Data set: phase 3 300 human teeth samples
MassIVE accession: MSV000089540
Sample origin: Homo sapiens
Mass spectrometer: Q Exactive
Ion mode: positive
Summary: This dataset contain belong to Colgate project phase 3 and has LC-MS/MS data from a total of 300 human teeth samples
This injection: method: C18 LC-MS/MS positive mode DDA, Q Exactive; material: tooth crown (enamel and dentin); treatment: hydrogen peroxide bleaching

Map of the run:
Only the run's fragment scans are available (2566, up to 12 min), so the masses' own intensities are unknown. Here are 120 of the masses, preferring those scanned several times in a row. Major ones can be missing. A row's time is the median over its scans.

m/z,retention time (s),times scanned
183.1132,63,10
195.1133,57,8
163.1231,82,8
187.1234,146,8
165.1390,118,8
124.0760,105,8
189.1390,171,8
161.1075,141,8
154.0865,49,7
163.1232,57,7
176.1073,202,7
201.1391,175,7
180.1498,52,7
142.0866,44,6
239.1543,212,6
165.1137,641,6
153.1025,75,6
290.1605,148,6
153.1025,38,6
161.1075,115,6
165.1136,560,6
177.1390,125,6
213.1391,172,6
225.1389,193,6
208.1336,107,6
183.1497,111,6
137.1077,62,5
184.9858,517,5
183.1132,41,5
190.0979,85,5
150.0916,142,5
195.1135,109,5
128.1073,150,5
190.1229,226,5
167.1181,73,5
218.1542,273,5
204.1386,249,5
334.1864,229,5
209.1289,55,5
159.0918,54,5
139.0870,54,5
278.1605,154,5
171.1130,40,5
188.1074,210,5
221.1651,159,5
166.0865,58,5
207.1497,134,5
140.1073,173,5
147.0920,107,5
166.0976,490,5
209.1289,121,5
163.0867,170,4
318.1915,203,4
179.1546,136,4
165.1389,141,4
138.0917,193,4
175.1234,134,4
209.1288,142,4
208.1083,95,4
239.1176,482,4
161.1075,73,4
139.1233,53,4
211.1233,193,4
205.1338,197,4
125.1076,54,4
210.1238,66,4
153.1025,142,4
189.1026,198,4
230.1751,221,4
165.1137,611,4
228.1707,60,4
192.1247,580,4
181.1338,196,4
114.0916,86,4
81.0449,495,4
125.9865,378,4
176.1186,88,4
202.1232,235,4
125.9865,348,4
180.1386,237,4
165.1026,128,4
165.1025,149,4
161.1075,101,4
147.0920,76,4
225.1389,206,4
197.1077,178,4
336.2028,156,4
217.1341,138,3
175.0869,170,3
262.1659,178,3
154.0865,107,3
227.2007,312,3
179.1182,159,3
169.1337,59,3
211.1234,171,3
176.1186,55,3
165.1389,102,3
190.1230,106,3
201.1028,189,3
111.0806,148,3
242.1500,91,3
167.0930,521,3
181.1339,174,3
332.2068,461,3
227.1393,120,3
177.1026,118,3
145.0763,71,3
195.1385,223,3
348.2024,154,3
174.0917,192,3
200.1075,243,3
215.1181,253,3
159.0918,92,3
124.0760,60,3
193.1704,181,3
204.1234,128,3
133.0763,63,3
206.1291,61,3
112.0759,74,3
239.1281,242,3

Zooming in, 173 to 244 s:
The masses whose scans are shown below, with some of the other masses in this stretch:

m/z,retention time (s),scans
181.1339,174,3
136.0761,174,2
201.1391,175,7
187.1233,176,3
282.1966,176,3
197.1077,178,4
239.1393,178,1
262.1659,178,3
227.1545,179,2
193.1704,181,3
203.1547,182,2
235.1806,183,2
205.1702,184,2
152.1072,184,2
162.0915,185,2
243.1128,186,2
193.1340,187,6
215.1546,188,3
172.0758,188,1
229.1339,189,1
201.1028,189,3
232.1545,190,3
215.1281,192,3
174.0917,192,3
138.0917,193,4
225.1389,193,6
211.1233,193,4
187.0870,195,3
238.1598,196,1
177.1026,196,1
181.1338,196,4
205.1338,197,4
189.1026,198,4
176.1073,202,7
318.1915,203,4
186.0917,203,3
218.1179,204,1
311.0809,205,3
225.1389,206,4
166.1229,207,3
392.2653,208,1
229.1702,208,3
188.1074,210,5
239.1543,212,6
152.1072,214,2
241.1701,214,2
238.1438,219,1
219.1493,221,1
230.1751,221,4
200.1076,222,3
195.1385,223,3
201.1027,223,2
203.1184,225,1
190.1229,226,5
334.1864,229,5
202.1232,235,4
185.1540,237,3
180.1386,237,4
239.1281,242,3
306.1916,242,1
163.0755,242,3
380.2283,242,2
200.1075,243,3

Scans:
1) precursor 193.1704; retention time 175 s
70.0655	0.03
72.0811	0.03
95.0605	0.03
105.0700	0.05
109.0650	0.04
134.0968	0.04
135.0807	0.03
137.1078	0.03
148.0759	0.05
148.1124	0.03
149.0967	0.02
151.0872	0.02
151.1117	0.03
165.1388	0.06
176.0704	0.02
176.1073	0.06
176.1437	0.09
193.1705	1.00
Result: Tentative composition C12H21N2+.

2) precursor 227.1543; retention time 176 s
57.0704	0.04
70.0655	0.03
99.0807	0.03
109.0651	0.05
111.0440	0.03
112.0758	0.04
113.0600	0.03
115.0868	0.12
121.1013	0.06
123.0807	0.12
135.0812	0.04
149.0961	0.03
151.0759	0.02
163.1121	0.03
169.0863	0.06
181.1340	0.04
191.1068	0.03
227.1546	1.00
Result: Tentative composition C15H19N2+. A better scan would help confirm this.

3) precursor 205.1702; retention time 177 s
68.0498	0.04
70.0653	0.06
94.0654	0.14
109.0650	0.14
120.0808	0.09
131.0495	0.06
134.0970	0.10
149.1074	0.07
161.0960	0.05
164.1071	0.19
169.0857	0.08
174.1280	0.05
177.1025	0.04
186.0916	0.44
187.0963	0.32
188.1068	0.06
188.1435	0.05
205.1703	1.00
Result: Tentative composition C13H21N2+. A better scan would help confirm this.

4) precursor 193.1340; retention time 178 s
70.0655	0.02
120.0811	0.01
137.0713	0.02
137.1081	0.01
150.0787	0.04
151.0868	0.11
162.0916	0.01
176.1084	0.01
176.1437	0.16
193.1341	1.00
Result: Tentative composition C11H17N2O+. (p = 0.67).
Peaks:
  193.1341 C11H17N2O+ precursor
  162.0916 C10H12NO+ loss of CH5N
  151.0868 C8H11N2O+ loss of C3H6
  150.0787 C8H10N2O+•
  137.1081 C8H13N2+ loss of C3H4O
  137.0713 C7H9N2O+ loss of C4H8
  120.0811 C8H10N+ loss of C3H7NO
  70.0655 C4H8N+

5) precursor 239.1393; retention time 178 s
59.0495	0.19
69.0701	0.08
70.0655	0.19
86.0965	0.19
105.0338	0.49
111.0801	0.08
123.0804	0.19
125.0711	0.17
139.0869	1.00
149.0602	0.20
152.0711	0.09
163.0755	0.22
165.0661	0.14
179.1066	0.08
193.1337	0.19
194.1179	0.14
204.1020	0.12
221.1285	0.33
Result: Likely formula C12H18N2O3 ([M+H]+, ion C12H19N2O3+). (p = 0.82).
Peaks:
  221.1285 C12H17N2O2+ loss of H2O
  204.1020 C12H14NO2+ loss of H2O + NH3
  194.1179 C11H16NO2+ loss of CH3NO
  193.1337 C11H17N2O+ loss of CH2O2
  179.1066 C11H15O2+ loss of CH4N2O
  165.0661 C8H9N2O2+ loss of C4H10O
  163.0755 C10H11O2+ loss of C2H8N2O
  152.0711 C8H10NO2+ loss of C4H9NO
  149.0602 C9H9O2+ loss of C3H10N2O
  139.0869 C7H11N2O+
  125.0711 C6H9N2O+
  123.0804 C8H11O+
  111.0801 C7H11O+
  105.0338 C7H5O+
  86.0965 C5H12N+
  70.0655 C4H8N+
  69.0701 C5H9+
  59.0495 C3H7O+

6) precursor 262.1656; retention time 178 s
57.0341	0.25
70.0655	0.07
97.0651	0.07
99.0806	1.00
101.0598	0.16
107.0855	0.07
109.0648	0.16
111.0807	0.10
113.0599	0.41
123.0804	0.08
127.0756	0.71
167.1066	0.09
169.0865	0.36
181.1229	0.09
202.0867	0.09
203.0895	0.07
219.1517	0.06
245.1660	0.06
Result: Likely formula C12H20O5 ([M+NH4]+, ion C12H24NO5+). (p = 0.95).
Peaks:
  181.1229 C11H17O2+
  169.0865 C9H13O3+
  167.1066 C10H15O2+
  127.0756 C7H11O2+
  123.0804 C8H11O+
  113.0599 C6H9O2+
  111.0807 C7H11O+
  109.0648 C7H9O+
  107.0855 C8H11+
  101.0598 C5H9O2+
  99.0806 C6H11O+
  97.0651 C6H9O+
  57.0341 C3H5O+

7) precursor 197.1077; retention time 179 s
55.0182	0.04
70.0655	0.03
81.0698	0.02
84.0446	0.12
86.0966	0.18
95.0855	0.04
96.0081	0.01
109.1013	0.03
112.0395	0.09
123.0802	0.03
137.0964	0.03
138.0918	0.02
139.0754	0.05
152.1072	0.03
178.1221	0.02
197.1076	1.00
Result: Tentative composition C13H13N2+. This ion alone may not settle the call.

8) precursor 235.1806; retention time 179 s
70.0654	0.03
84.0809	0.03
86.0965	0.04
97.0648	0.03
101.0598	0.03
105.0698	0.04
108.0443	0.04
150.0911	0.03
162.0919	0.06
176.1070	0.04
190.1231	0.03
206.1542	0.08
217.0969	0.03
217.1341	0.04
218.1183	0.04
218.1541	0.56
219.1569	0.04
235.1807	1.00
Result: Likely formula C14H22N2O ([M+H]+, ion C14H23N2O+). (p = 0.85).
Peaks:
  235.1807 C14H23N2O+ precursor
  218.1541 C14H20NO+ loss of NH3
  206.1542 C13H20NO+ loss of CH3N
  190.1231 C12H16NO+ loss of C2H7N
  176.1070 C11H14NO+ loss of C3H9N
  162.0919 C10H12NO+ loss of C4H11N
  150.0911 C9H12NO+ loss of C5H11N
  108.0443 C6H6NO+
  105.0698 C8H9+
  97.0648 C6H9O+
  86.0965 C5H12N+
  84.0809 C5H10N+
  70.0654 C4H8N+

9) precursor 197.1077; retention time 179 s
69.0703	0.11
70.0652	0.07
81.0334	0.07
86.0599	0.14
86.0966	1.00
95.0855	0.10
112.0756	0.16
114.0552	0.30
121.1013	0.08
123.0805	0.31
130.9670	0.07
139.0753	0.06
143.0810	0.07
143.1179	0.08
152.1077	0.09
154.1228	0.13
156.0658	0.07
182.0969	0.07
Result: Tentative composition C13H13N2+. This ion alone may not settle the call.

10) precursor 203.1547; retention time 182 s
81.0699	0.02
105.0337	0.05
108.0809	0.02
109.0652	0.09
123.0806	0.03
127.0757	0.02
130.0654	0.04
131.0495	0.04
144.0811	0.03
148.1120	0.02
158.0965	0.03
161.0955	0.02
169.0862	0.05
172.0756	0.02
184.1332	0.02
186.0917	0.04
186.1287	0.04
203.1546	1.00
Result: Tentative composition C13H19N2+. A better scan would help confirm this.

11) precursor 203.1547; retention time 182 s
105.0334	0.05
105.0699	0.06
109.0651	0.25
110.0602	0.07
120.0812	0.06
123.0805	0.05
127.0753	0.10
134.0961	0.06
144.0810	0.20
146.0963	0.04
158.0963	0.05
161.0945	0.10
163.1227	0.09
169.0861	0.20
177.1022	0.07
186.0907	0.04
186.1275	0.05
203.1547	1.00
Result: Tentative composition C13H19N2+.

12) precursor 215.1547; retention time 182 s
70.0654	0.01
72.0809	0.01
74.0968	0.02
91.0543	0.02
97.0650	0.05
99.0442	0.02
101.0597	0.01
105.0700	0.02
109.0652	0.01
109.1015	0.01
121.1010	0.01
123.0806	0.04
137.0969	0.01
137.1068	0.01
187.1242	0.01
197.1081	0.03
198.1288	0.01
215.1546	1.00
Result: Tentative composition C14H19N2+. A better scan would help confirm this.

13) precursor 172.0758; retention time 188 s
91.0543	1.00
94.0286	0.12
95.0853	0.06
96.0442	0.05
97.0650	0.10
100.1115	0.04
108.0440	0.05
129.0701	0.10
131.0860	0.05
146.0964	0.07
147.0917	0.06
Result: The ion is C11H10NO+. (p = 0.99).
Peaks:
  129.0701 C10H9+ loss of HNCO
  108.0440 C6H6NO+ loss of C5H4
  96.0442 C5H6NO+ loss of C6H4
  94.0286 C5H4NO+ loss of C6H6
  91.0543 C7H7+ loss of C4H3NO

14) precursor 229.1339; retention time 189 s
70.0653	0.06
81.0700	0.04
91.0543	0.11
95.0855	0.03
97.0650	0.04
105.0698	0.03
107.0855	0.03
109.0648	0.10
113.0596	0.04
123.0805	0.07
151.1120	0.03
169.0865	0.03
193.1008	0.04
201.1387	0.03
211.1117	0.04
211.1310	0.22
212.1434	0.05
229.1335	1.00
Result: Likely formula C14H16N2O ([M+H]+, ion C14H17N2O+). (p = 0.93).
Peaks:
  229.1335 C14H17N2O+ precursor
  201.1387 C13H17N2+ loss of CO
  151.1120 C10H15O+ loss of C4H2N2
  123.0805 C8H11O+
  109.0648 C7H9O+
  107.0855 C8H11+
  105.0698 C8H9+
  97.0650 C6H9O+
  95.0855 C7H11+
  91.0543 C7H7+
  81.0700 C6H9+
  70.0653 C4H8N+

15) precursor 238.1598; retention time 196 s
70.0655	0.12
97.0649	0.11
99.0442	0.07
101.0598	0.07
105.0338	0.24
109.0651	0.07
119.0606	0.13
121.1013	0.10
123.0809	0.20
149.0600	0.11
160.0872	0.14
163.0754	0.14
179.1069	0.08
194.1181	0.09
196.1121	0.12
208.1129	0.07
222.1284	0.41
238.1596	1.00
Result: Mass differences fit C3H6 to 196.1121. Formula: undetermined. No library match.

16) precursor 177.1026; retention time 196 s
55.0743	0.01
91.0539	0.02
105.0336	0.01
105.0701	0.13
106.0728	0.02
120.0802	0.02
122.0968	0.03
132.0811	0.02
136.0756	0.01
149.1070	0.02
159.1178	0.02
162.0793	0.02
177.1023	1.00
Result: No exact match. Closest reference: C3 1 N-Acyl 2-phenylethylamine, C=CC(=O)NCCc1ccccc1 ([M+H]+ 176.1070), shifted by +0.9952 (+N -CH). Ion C10H13N2O+, neutral C10H12N2O. The scaffold is a hypothesis.
Peaks:
  177.1023 C10H13N2O+ precursor
  162.0793 C9H10N2O+•
  149.1070 C9H13N2+ loss of CO
  132.0811 C9H10N+ loss of CH3NO
  122.0968 C8H12N+ loss of C2HNO
  120.0802 C8H10N+ loss of C2H3NO
  105.0701 C8H9+ loss of C2H4N2O
  91.0539 C7H7+ loss of C3H6N2O

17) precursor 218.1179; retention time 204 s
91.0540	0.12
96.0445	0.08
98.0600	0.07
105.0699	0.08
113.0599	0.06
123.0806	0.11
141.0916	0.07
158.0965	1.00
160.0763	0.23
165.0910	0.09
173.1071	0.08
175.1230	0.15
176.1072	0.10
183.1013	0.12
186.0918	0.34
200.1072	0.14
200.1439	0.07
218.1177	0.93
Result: The ion is C13H16NO2+. (p = 1.00).
Peaks:
  218.1177 C13H16NO2+ precursor
  200.1072 C13H14NO+ loss of H2O
  186.0918 C12H12NO+ loss of CH4O
  176.1072 C11H14NO+ loss of C2H2O
  165.0910 C10H13O2+ loss of C3H3N
  160.0763 C10H10NO+ loss of C3H6O
  158.0965 C11H12N+ loss of C2H4O2
  141.0916 C8H13O2+ loss of C5H3N
  123.0806 C8H11O+ loss of C5H5NO
  113.0599 C6H9O2+
  105.0699 C8H9+
  98.0600 C5H8NO+
  96.0445 C5H6NO+
  91.0540 C7H7+

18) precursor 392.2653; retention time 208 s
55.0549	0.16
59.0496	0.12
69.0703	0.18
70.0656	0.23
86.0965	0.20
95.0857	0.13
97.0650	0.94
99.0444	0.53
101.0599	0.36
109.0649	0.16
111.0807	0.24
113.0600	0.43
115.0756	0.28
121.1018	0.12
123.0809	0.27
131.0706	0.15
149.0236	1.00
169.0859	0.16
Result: The ion is C19H38NO7+. (p = 0.95).
Peaks:
  169.0859 C9H13O3+
  149.0236 C8H5O3+
  131.0706 C6H11O3+
  123.0809 C8H11O+
  121.1018 C9H13+
  115.0756 C6H11O2+
  113.0600 C6H9O2+
  111.0807 C7H11O+
  109.0649 C7H9O+
  101.0599 C5H9O2+
  99.0444 C5H7O2+
  97.0650 C6H9O+
  95.0857 C7H11+
  69.0703 C5H9+
  59.0496 C3H7O+
  55.0549 C4H7+

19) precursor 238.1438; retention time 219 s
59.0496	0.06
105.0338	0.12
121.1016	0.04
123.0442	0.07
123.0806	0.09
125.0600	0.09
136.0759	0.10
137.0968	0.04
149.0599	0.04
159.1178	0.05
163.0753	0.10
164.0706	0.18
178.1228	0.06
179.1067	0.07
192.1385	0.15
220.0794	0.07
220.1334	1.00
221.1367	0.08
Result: Likely formula C13H19NO3 ([M+H]+, ion C13H20NO3+). (p = 0.91).
Peaks:
  220.1334 C13H18NO2+ loss of H2O
  192.1385 C12H18NO+ loss of CH2O2
  179.1067 C11H15O2+ loss of C2H5NO
  178.1228 C11H16NO+ loss of C2H4O2
  164.0706 C9H10NO2+ loss of C4H10O
  163.0753 C10H11O2+ loss of C3H9NO
  159.1178 C12H15+ loss of CH5NO3
  149.0599 C9H9O2+ loss of C4H11NO
  137.0968 C9H13O+
  136.0759 C8H10NO+
  125.0600 C7H9O2+
  123.0806 C8H11O+
  123.0442 C7H7O2+
  121.1016 C9H13+
  105.0338 C7H5O+
  59.0496 C3H7O+

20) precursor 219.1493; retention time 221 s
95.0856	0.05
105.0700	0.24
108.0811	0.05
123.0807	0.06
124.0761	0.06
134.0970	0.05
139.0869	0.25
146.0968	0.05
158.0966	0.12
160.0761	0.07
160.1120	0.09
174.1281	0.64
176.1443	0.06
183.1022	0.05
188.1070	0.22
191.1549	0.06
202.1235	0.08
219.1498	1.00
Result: Likely formula C13H18N2O ([M+H]+, ion C13H19N2O+). (p = 0.84).
Peaks:
  219.1498 C13H19N2O+ precursor
  202.1235 C13H16NO+ loss of NH3
  191.1549 C12H19N2+ loss of CO
  188.1070 C12H14NO+ loss of CH5N
  176.1443 C12H18N+ loss of HNCO
  174.1281 C12H16N+ loss of CH3NO
  160.1120 C11H14N+ loss of C2H5NO
  160.0761 C10H10NO+ loss of C3H9N
  158.0966 C11H12N+ loss of C2H7NO
  146.0968 C10H12N+ loss of C3H7NO
  139.0869 C7H11N2O+ loss of C6H8
  134.0970 C9H12N+ loss of C4H7NO
  124.0761 C7H10NO+ loss of C6H9N
  123.0807 C8H11O+ loss of C5H8N2
  108.0811 C7H10N+
  105.0700 C8H9+
  95.0856 C7H11+

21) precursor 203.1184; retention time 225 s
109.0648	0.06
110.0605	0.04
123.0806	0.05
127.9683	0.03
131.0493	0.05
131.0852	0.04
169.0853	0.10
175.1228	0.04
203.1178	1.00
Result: Likely formula C12H14N2O ([M+H]+, ion C12H15N2O+). A better scan would help confirm this. (p = 0.78).
Peaks:
  203.1178 C12H15N2O+ precursor
  175.1228 C11H15N2+ loss of CO
  131.0852 C10H11+ loss of C2H4N2O
  131.0493 C9H7O+ loss of C3H8N2
  123.0806 C8H11O+ loss of C4H4N2
  110.0605 C6H8NO+ loss of C6H7N
  109.0648 C7H9O+ loss of C5H6N2

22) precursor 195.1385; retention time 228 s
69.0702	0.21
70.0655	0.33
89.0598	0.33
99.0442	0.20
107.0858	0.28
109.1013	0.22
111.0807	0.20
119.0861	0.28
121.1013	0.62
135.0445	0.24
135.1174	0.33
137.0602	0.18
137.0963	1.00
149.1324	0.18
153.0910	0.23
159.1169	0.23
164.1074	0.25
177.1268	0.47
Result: Mass differences fit 2 H2O to 159.1169, C3H6 to 153.0910, CH2O2 to 149.1324, C2H4O2 to 135.1174. Small ions: 164.1074 C10H14NO+, 149.1324 C11H17+, 137.0963 C9H13O+, 137.0602 C8H9O2+, 135.1174 C10H15+, 121.1013 C9H13+, 119.0861 C9H11+, 111.0807 C7H11O+, 109.1013 C8H13+, 107.0858 C8H11+, 99.0442 C5H7O2+, 89.0598 C4H9O2+, 69.0702 C5H9+. Formula: undetermined. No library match.

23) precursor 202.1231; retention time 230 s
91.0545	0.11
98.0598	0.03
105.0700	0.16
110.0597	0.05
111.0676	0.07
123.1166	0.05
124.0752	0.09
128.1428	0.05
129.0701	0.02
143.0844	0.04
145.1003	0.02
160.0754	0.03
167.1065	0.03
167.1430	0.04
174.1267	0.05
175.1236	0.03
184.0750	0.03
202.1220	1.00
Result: The ion is C13H16NO+. (p = 0.96).
Peaks:
  202.1220 C13H16NO+ precursor
  160.0754 C10H10NO+ loss of C3H6
  129.0701 C10H9+ loss of C3H7NO
  124.0752 C7H10NO+ loss of C6H6
  110.0597 C6H8NO+ loss of C7H8
  105.0700 C8H9+ loss of C5H7NO
  98.0598 C5H8NO+
  91.0545 C7H7+

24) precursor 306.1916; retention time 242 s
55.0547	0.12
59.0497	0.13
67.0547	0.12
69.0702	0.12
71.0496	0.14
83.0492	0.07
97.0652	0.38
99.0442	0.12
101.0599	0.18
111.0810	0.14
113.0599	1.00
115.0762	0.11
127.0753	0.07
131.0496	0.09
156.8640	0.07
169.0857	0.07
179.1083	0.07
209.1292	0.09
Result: Formula candidates: C14H28NO6+, score 0.59. Under C14H28NO6+: fragment formulas: 131.0496 C9H7O+, 127.0753 C7H11O2+, 115.0762 C6H11O2+, 113.0599 C6H9O2+, 111.0810 C7H11O+, 101.0599 C5H9O2+, 99.0442 C5H7O2+, 97.0652 C6H9O+, 83.0492 C5H7O+, 71.0496 C4H7O+, 69.0702 C5H9+, 67.0547 C5H7+, 59.0497 C3H7O+, 55.0547 C4H7+. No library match.

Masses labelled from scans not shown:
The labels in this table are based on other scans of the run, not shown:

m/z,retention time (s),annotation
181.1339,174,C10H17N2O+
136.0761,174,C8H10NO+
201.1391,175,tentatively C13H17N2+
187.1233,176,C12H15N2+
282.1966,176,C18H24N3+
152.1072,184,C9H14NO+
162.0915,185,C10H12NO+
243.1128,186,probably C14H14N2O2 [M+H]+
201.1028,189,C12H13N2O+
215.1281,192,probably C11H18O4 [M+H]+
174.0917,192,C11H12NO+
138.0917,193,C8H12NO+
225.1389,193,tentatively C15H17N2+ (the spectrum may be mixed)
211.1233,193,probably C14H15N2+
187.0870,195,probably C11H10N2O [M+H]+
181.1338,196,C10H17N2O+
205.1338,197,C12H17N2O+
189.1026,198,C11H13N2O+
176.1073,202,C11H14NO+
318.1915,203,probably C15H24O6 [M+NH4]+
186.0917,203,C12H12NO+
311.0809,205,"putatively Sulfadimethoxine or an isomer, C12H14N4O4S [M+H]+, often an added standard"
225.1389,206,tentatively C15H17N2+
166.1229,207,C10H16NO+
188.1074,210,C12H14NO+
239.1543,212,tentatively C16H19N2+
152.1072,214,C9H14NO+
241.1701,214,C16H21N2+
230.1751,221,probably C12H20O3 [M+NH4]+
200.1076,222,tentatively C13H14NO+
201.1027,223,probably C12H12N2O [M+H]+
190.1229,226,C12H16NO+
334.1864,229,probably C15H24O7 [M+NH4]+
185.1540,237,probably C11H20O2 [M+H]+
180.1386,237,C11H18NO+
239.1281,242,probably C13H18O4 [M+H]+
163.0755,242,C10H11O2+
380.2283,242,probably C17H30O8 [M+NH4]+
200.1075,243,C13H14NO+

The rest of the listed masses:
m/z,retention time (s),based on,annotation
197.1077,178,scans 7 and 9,tentatively C13H13N2+
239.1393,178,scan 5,probably C12H18N2O3 [M+H]+
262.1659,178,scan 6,probably C12H20O5 [M+NH4]+
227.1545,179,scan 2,tentatively C15H19N2+
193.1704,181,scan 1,tentatively C12H21N2+
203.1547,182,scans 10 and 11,tentatively C13H19N2+
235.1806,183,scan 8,probably C14H22N2O [M+H]+
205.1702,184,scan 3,tentatively C13H21N2+
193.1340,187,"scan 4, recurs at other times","tentatively C11H17N2O+ (perhaps background, or a peak's tail)"
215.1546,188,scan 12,tentatively C14H19N2+
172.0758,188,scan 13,C11H10NO+
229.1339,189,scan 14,probably C14H16N2O [M+H]+
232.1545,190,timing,probably [M+NH4]+ of the molecule that gives 215.1281 (C11H18O4)
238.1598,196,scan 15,no label
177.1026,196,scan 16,probably C10H12N2O [M+H]+
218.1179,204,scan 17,C13H16NO2+
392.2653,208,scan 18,C19H38NO7+
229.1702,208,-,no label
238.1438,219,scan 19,probably C13H19NO3 [M+H]+
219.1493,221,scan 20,probably C13H18N2O [M+H]+
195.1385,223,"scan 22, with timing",probably [M+H-H2O]+ of the molecule that gives 230.1751 (C12H20O3)
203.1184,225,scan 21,probably C12H14N2O [M+H]+
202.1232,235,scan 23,C13H16NO+
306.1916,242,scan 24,no label

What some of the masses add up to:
- At 192 s, 2 masses probably come from one molecule, C11H18O4: 215.1281 [M+H]+ and 232.1545 [M+NH4]+.
- At 221 s, 2 masses probably come from one molecule, C12H20O3: 230.1751 [M+NH4]+ and 195.1385 [M+H-H2O]+.